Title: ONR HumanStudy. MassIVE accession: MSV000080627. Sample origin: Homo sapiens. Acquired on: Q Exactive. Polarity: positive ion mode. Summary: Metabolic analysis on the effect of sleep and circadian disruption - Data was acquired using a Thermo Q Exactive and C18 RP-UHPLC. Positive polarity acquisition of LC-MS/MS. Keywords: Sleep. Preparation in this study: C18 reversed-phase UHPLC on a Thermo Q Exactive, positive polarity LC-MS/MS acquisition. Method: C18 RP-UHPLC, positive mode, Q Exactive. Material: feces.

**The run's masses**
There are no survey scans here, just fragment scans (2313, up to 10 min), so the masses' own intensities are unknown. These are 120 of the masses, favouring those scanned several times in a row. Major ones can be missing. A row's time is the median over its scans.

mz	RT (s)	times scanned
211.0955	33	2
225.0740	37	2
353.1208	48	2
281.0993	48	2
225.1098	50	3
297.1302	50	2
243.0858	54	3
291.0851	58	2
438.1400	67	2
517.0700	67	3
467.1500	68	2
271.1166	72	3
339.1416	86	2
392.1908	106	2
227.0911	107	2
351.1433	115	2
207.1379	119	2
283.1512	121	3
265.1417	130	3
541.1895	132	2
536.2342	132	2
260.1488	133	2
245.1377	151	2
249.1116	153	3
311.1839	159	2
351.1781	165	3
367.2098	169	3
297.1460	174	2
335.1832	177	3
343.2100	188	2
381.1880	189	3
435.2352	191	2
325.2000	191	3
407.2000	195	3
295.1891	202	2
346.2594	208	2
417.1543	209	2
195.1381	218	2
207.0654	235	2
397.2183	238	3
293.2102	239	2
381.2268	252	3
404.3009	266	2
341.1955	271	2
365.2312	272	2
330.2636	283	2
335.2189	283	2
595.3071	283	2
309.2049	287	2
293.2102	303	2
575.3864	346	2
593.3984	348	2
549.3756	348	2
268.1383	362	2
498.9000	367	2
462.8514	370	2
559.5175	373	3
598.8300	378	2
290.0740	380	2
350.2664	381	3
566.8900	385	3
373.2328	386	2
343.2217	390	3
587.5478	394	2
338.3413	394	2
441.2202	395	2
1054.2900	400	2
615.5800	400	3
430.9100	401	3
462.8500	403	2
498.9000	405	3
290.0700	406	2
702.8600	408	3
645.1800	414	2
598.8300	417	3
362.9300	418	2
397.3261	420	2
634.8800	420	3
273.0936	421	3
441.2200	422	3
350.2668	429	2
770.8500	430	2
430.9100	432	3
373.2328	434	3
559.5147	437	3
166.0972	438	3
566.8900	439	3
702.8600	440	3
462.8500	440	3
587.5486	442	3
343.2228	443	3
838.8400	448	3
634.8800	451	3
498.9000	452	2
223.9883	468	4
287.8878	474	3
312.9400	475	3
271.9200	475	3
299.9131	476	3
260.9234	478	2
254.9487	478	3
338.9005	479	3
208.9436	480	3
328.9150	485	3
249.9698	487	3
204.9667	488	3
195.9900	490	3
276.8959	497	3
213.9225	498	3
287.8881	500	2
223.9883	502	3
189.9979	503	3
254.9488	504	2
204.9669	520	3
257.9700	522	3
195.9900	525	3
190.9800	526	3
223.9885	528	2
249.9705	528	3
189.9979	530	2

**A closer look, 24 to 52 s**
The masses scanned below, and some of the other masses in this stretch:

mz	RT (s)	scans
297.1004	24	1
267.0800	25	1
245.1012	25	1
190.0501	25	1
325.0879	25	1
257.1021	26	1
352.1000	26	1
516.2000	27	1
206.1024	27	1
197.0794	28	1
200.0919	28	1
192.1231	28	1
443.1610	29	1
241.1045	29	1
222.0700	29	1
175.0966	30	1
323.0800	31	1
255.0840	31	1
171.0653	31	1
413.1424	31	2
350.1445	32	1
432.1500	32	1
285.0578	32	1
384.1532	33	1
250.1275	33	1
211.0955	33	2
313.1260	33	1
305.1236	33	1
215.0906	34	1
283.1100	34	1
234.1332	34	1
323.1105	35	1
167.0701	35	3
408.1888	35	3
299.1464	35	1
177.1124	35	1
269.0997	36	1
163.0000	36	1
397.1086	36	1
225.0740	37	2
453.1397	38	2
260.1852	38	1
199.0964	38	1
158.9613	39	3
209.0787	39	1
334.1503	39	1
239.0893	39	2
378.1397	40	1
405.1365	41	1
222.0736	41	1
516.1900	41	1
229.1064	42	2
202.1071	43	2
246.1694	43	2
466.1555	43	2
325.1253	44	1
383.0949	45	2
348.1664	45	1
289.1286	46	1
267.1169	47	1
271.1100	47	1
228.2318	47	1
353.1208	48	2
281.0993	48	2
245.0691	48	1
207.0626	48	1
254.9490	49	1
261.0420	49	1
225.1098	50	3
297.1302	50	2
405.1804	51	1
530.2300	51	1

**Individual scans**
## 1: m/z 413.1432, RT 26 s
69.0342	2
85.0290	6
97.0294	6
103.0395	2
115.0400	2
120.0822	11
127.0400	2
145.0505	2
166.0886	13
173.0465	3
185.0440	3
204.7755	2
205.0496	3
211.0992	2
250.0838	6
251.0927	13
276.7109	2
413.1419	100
Mass differences fit C6H10O5 to 251.0927. By mass alone: 103.0395 C4H7O3+, 97.0294 C5H5O2+, 85.0290 C4H5O2+, 69.0342 C4H5O+.

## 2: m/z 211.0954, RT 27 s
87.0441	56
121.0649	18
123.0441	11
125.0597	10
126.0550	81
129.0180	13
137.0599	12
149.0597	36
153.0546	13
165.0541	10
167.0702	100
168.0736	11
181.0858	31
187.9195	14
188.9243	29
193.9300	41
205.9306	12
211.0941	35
Best ion formula, uncertain: C11H15O4+. (p = 0.70).
Peaks: 211.0941 = C11H15O4+ precursor | 181.0858 = C10H13O3+ (loss of CH2O) | 167.0702 = C9H11O3+ (loss of C2H4O) | 165.0541 = C9H9O3+ (loss of C2H6O) | 153.0546 = C8H9O3+ (loss of C3H6O) | 149.0597 = C9H9O2+ (loss of C2H6O2) | 137.0599 = C8H9O2+ (loss of C3H6O2) | 129.0180 = C5H5O4+ (loss of C6H10) | 125.0597 = C7H9O2+ (loss of C4H6O2) | 123.0441 = C7H7O2+ (loss of C4H8O2) | 121.0649 = C8H9O+ (loss of C3H6O3) | 87.0441 = C4H7O2+ (loss of C7H8O2)

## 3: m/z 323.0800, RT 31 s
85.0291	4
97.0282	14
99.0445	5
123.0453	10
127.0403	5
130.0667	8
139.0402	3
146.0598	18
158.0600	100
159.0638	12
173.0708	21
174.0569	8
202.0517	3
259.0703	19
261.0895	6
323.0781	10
Formula candidates: C13H15N4O4S+ 0.45. By mass alone: 123.0453 C7H7O2+.

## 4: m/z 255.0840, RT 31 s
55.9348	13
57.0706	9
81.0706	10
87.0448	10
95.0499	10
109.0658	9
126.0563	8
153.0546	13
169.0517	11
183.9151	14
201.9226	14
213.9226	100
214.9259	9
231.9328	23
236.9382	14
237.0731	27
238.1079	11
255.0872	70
Mass differences fit H2O to 237.0731. By mass alone: 109.0658 C7H9O+, 95.0499 C6H7O+, 87.0448 C4H7O2+, 81.0706 C6H9+, 57.0706 C4H9+.

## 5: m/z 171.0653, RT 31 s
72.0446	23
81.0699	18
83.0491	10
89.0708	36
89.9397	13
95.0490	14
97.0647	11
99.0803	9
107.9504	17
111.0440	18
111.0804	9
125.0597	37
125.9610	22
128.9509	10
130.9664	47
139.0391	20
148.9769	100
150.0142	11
Likely formula C8H10O4 ([M+H]+, ion C8H11O4+). Some main peaks are unassigned, so the spectrum may be mixed.

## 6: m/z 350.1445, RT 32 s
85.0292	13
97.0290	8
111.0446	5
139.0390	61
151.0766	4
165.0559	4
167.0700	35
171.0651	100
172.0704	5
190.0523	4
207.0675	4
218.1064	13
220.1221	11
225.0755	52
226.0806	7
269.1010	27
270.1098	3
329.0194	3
[M+NH4]+ of C14H20O9; a weak lead is Koaburaside, COc1cc(OC2OC(CO)C(O)C(O)C2O)cc(OC)c1O or something close to it. (p = 0.50). Class: Organooxygen compounds.
Ranked candidates for C14H20O9 [M+NH4]+: 21% Koaburaside, COc1cc(OC2OC(CO)C(O)C(O)C2O)cc(OC)c1O | 79% something else
Peaks: 269.1010 = C13H17O6+ | 225.0755 = C11H13O5+ | 171.0651 = C8H11O4+ (loss of C6H13NO5) | 167.0700 = C9H11O3+ (loss of C5H13NO6) | 165.0559 = C9H9O3+ | 151.0766 = C9H11O2+ (loss of C5H13NO7) | 139.0390 = C7H7O3+ | 111.0446 = C6H7O2+ | 97.0290 = C5H5O2+ | 85.0292 = C4H5O2+

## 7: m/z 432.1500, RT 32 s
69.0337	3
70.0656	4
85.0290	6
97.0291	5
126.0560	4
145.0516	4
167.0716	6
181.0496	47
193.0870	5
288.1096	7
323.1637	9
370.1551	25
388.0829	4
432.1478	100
By mass alone: 126.0560 C6H8NO2+, 97.0291 C5H5O2+, 85.0290 C4H5O2+, 70.0656 C4H8N+.

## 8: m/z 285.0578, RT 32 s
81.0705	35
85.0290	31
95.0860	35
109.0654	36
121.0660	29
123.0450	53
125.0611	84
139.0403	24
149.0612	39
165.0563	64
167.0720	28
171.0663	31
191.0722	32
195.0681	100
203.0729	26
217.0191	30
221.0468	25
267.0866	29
By mass alone: 123.0450 C7H7O2+, 121.0660 C8H9O+, 85.0290 C4H5O2+, 81.0705 C6H9+.

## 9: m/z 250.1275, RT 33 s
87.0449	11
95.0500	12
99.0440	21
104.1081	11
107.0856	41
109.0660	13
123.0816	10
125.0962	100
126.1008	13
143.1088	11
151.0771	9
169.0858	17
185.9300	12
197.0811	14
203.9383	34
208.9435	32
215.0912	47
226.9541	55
Best ion formula, uncertain: C10H20NO6+. Another ion of the same compound would help confirm this. (p = 0.79).
Peaks: 215.0912 = C10H15O5+ (loss of H2O + NH3) | 197.0811 = C10H13O4+ (loss of 2 H2O + NH3) | 169.0858 = C9H13O3+ | 109.0660 = C7H9O+ | 107.0856 = C8H11+ | 104.1081 = C5H14NO+ (loss of C5H6O5) | 99.0440 = C5H7O2+ (loss of C5H13NO4) | 95.0500 = C6H7O+ | 87.0449 = C4H7O2+ (loss of C6H13NO4)

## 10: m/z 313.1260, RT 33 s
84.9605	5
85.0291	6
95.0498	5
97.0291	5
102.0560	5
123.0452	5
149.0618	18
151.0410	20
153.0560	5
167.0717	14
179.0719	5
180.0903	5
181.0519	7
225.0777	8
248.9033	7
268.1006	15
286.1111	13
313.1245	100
By mass alone: 123.0452 C7H7O2+, 102.0560 C4H8NO2+, 97.0291 C5H5O2+, 95.0498 C6H7O+, 85.0291 C4H5O2+.

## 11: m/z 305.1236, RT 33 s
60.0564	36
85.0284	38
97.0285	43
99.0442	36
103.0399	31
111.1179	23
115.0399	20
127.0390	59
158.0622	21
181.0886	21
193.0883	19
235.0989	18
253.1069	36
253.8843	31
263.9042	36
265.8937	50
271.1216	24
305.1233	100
Best ion formula, uncertain: C13H21O8+. (p = 0.57).
Peaks: 305.1233 = C13H21O8+ precursor | 127.0390 = C6H7O3+ (loss of C7H14O5) | 115.0399 = C5H7O3+ (loss of C8H14O5) | 111.1179 = C8H15+ (loss of C5H6O8) | 103.0399 = C4H7O3+ | 99.0442 = C5H7O2+ | 97.0285 = C5H5O2+ | 85.0284 = C4H5O2+

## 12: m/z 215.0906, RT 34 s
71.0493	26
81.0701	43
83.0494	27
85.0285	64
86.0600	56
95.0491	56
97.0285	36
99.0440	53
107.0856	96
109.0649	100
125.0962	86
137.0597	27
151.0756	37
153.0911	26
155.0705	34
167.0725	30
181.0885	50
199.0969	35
Best ion formula, uncertain: C10H15O5+. (p = 0.56).
Peaks: 155.0705 = C8H11O3+ (loss of C2H4O2) | 153.0911 = C9H13O2+ (loss of CH2O3) | 151.0756 = C9H11O2+ (loss of CH2O2 + H2O) | 137.0597 = C8H9O2+ (loss of C2H6O3) | 109.0649 = C7H9O+ (loss of C3H6O4) | 107.0856 = C8H11+ (loss of C2H4O5) | 99.0440 = C5H7O2+ (loss of C5H8O3) | 97.0285 = C5H5O2+ (loss of C5H10O3) | 95.0491 = C6H7O+ (loss of C4H8O4) | 85.0285 = C4H5O2+ (loss of C6H10O3) | 83.0494 = C5H7O+ (loss of C5H8O4) | 81.0701 = C6H9+ (loss of C4H6O5) | 71.0493 = C4H7O+ (loss of C6H8O4)

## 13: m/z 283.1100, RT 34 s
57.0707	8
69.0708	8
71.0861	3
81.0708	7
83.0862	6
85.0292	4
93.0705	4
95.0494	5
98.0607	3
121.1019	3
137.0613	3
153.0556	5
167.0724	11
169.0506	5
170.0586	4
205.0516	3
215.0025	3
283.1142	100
By mass alone: 121.1019 C9H13+, 98.0607 C5H8NO+, 93.0705 C7H9+, 85.0292 C4H5O2+, 83.0862 C6H11+, 81.0708 C6H9+, 71.0861 C5H11+, 69.0708 C5H9+, 57.0707 C4H9+.

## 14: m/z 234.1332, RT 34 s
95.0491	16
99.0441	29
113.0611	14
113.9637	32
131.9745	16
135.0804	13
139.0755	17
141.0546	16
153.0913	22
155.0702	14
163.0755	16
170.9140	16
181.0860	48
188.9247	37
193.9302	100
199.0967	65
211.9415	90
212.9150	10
Likely formula C10H16O5 ([M+NH4]+, ion C10H20NO5+). Some main peaks are unassigned, so the spectrum may be mixed.

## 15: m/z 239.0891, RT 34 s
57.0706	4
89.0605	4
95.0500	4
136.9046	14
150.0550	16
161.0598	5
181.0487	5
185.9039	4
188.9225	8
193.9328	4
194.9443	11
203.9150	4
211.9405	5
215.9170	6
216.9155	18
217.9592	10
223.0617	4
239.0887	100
Best ion formula, uncertain: C10H16NaO5+. A better scan would help confirm this.

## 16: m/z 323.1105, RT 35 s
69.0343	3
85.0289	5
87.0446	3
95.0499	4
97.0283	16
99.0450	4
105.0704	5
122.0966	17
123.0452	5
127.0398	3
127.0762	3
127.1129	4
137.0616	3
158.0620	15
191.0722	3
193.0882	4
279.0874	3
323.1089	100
By mass alone: 127.1129 C8H15O+, 127.0762 C7H11O2+, 123.0452 C7H7O2+, 122.0966 C8H12N+, 105.0704 C8H9+, 99.0450 C5H7O2+, 95.0499 C6H7O+, 87.0446 C4H7O2+, 85.0289 C4H5O2+, 69.0343 C4H5O+.

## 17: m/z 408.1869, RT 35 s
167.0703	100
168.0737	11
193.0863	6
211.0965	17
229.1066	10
[M+NH4]+ of C17H26O10; a weak lead is COc1cc(CC(O)CO)cc(OC)c1OC1OC(CO)C(O)C(O)C1O or something close to it. (p = 0.53).
Peaks: 229.1066 = C11H17O5+ (loss of C6H13NO5) | 211.0965 = C11H15O4+ (loss of C6H15NO6) | 193.0863 = C11H13O3+ | 167.0703 = C9H11O3+

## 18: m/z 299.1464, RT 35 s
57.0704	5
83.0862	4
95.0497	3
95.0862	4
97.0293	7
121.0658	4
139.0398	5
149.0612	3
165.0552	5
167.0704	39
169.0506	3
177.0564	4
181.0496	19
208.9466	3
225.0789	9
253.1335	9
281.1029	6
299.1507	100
Formula candidates: C15H23O6+ 0.14. By mass alone: 121.0658 C8H9O+, 97.0293 C5H5O2+, 95.0862 C7H11+, 83.0862 C6H11+, 57.0704 C4H9+.

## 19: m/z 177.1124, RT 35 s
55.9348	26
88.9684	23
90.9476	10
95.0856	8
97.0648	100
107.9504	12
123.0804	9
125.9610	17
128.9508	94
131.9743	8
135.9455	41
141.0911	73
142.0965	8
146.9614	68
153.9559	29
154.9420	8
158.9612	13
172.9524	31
Likely formula C8H16O4 ([M+H]+, ion C8H17O4+). Some main peaks are unassigned, so the spectrum may be mixed.

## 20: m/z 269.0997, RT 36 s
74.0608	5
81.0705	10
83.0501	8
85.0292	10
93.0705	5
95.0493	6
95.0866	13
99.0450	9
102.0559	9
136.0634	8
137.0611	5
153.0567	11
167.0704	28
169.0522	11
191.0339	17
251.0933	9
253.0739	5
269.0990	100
By mass alone: 102.0559 C4H8NO2+, 99.0450 C5H7O2+, 95.0866 C7H11+, 93.0705 C7H9+, 85.0292 C4H5O2+, 83.0501 C5H7O+, 81.0705 C6H9+, 74.0608 C3H8NO+.

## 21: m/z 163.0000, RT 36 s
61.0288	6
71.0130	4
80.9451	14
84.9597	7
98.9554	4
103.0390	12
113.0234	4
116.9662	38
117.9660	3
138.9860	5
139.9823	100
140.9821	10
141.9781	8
Reads as inorganic or metal-containing ion. (p = 0.80)

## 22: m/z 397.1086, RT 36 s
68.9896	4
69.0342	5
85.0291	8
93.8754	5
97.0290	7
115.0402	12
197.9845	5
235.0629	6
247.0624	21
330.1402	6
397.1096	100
Best ion formula, uncertain: C16H22NaO10+. A better scan would help confirm this.

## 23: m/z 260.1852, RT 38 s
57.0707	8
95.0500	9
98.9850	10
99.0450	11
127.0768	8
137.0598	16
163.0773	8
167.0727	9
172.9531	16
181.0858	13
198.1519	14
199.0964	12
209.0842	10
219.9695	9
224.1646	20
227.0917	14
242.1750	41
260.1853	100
Best ion formula, uncertain: C13H26NO4+.

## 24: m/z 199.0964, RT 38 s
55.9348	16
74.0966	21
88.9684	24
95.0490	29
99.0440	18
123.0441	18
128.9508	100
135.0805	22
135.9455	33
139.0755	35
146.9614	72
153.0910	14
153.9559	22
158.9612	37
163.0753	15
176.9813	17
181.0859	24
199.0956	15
Elutes with scan 14, and together they fit one molecule, C10H16O5, as [M+NH4]+ there and [M+H-H2O]+ here. The ion is then C10H15O4+.

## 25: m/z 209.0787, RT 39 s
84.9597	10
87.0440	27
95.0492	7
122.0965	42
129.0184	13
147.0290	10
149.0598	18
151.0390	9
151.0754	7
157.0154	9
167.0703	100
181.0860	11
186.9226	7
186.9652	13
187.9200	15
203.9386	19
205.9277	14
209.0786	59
By mass alone: 87.0440 C4H7O2+.

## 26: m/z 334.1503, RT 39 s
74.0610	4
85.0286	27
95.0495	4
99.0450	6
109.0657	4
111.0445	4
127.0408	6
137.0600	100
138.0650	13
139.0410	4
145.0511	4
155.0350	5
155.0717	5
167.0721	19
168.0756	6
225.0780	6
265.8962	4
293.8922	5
Likely 2-Hydroxy-4-(2-hydroxyethyl)phenyl-beta-D-glucopyranoside, OCCc1ccc(OC2OC(CO)C(O)C(O)C2O)c(O)c1 or a close isomer (C14H20O8, [M+NH4]+). (p = 0.72). Class: Organooxygen compounds.
Ranked candidates for C14H20O8 [M+NH4]+: 10% 2-Hydroxy-4-(2-hydroxyethyl)phenyl-beta-D-glucopyranoside, OCCc1ccc(OC2OC(CO)C(O)C(O)C2O)c(O)c1 | 8% Hydroxytyrosol 1-O-glucoside, OCC1OC(OCCc2ccc(O)c(O)c2)C(O)C(O)C1O | 5% Cimidahurinine, OCCc1ccc(O)c(OC2OC(CO)C(O)C(O)C2O)c1 | 77% something else
Peaks: 155.0350 = C7H7O4+ (loss of C7H17NO4) | 137.0600 = C8H9O2+ (loss of C6H15NO6) | 109.0657 = C7H9O+ | 99.0450 = C5H7O2+ | 85.0286 = C4H5O2+

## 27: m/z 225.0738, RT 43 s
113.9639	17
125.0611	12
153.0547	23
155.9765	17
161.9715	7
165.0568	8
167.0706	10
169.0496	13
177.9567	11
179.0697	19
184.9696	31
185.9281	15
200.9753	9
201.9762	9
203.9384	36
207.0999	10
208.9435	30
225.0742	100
Best ion formula, uncertain: C9H14NaO5+. Another ion of the same compound would help confirm this.

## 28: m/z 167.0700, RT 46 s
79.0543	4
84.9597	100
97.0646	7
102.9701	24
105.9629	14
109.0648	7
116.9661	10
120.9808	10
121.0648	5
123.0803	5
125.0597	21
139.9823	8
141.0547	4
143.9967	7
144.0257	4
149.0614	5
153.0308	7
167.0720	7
Composition C9H11O3+; not identified further. Some main peaks are unassigned, so the spectrum may be mixed.

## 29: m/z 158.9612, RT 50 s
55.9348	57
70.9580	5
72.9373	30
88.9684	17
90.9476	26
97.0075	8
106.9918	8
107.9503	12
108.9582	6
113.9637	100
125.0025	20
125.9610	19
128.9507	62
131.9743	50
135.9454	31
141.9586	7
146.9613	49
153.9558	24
Reads as inorganic or metal-containing ion. (p = 0.80)

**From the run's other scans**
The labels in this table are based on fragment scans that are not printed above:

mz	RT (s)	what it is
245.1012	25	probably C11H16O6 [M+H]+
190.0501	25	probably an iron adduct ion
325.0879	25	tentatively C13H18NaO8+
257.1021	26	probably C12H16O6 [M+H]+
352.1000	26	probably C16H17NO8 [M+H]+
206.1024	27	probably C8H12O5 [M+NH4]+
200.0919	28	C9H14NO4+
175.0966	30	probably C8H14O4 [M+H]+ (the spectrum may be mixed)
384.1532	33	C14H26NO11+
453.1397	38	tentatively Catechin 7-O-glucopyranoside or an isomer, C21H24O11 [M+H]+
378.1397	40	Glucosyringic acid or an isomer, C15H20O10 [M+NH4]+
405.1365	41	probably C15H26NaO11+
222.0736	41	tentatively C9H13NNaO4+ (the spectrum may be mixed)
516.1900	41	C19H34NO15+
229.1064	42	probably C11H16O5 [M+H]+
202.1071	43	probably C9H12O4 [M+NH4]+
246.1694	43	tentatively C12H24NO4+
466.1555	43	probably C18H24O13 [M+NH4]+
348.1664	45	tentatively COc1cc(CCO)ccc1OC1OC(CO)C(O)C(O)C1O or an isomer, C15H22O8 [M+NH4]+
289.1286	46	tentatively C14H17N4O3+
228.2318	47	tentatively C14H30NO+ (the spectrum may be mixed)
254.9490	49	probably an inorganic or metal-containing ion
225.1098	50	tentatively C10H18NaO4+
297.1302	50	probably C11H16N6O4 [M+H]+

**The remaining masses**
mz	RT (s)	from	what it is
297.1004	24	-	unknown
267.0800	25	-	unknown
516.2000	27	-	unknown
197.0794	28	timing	probably [M+Na]+ of the molecule that gives 175.0966 (C8H14O4)
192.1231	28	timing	probably [M+NH4]+ of the molecule that gives 175.0966 (C8H14O4)
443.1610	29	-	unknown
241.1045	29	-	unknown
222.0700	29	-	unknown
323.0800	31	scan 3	unknown
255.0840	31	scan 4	unknown
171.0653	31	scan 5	probably C8H10O4 [M+H]+ (the spectrum may be mixed)
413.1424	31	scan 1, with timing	probably [M+Na]+ of the molecule that gives 408.1888 (tentatively COc1cc(CC(O)CO)cc(OC)c1OC1OC(CO)C(O)C(O)C1O or an isomer)
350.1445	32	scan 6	tentatively Koaburaside or an isomer, C14H20O9 [M+NH4]+
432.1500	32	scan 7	unknown
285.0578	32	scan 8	unknown
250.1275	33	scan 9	tentatively C10H20NO6+
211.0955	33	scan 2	tentatively C11H15O4+
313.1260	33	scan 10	unknown
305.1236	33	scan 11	tentatively C13H21O8+
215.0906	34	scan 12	tentatively C10H15O5+
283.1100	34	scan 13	unknown
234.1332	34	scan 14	probably C10H16O5 [M+NH4]+ (the spectrum may be mixed)
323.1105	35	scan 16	unknown
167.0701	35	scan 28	probably C9H11O3+ (the spectrum may be mixed)
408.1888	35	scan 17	tentatively COc1cc(CC(O)CO)cc(OC)c1OC1OC(CO)C(O)C(O)C1O or an isomer, C17H26O10 [M+NH4]+
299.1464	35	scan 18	unknown
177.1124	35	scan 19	probably C8H16O4 [M+H]+ (the spectrum may be mixed)
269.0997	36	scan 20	unknown
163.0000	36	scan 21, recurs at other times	probably an inorganic or metal-containing ion (perhaps background, or a peak's tail)
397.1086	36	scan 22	tentatively C16H22NaO10+
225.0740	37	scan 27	tentatively C9H14NaO5+
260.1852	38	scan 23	tentatively C13H26NO4+
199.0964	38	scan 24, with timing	probably [M+H-H2O]+ of the molecule that gives 234.1332 (C10H16O5)
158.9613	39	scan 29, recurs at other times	probably an inorganic or metal-containing ion (perhaps background, or a peak's tail)
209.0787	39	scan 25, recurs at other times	unknown (perhaps background, or a peak's tail)
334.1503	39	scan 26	likely 2-Hydroxy-4-(2-hydroxyethyl)phenyl-beta-D-glucopyranoside or an isomer, C14H20O8 [M+NH4]+
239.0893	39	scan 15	tentatively C10H16NaO5+
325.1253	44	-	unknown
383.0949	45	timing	probably [M+Na]+ of the molecule that gives 378.1397 (Glucosyringic acid or an isomer)
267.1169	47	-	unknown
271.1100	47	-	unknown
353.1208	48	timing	probably [M+Na]+ of the molecule that gives 348.1664 (tentatively COc1cc(CCO)ccc1OC1OC(CO)C(O)C(O)C1O or an isomer)
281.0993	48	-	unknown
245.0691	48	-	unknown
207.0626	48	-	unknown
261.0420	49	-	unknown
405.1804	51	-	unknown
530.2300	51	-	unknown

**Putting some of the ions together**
- At 30 s, 3 masses probably come from one molecule, C8H14O4: 175.0966 [M+H]+, 197.0794 [M+Na]+ and 192.1231 [M+NH4]+.
- At 34 s, 2 masses probably come from one molecule, C10H16O5: 234.1332 [M+NH4]+ and 199.0964 [M+H-H2O]+.
- At 35 s, 2 masses probably come from one molecule, tentatively COc1cc(CC(O)CO)cc(OC)c1OC1OC(CO)C(O)C(O)C1O or an isomer (C17H26O10): 408.1888 [M+NH4]+ and 413.1424 [M+Na]+.
- At 40 s, 2 masses probably come from one molecule, Glucosyringic acid or an isomer (C15H20O10): 378.1397 [M+NH4]+ and 383.0949 [M+Na]+.
- At 45 s, 2 masses probably come from one molecule, tentatively COc1cc(CCO)ccc1OC1OC(CO)C(O)C(O)C1O or an isomer (C15H22O8): 348.1664 [M+NH4]+ and 353.1208 [M+Na]+.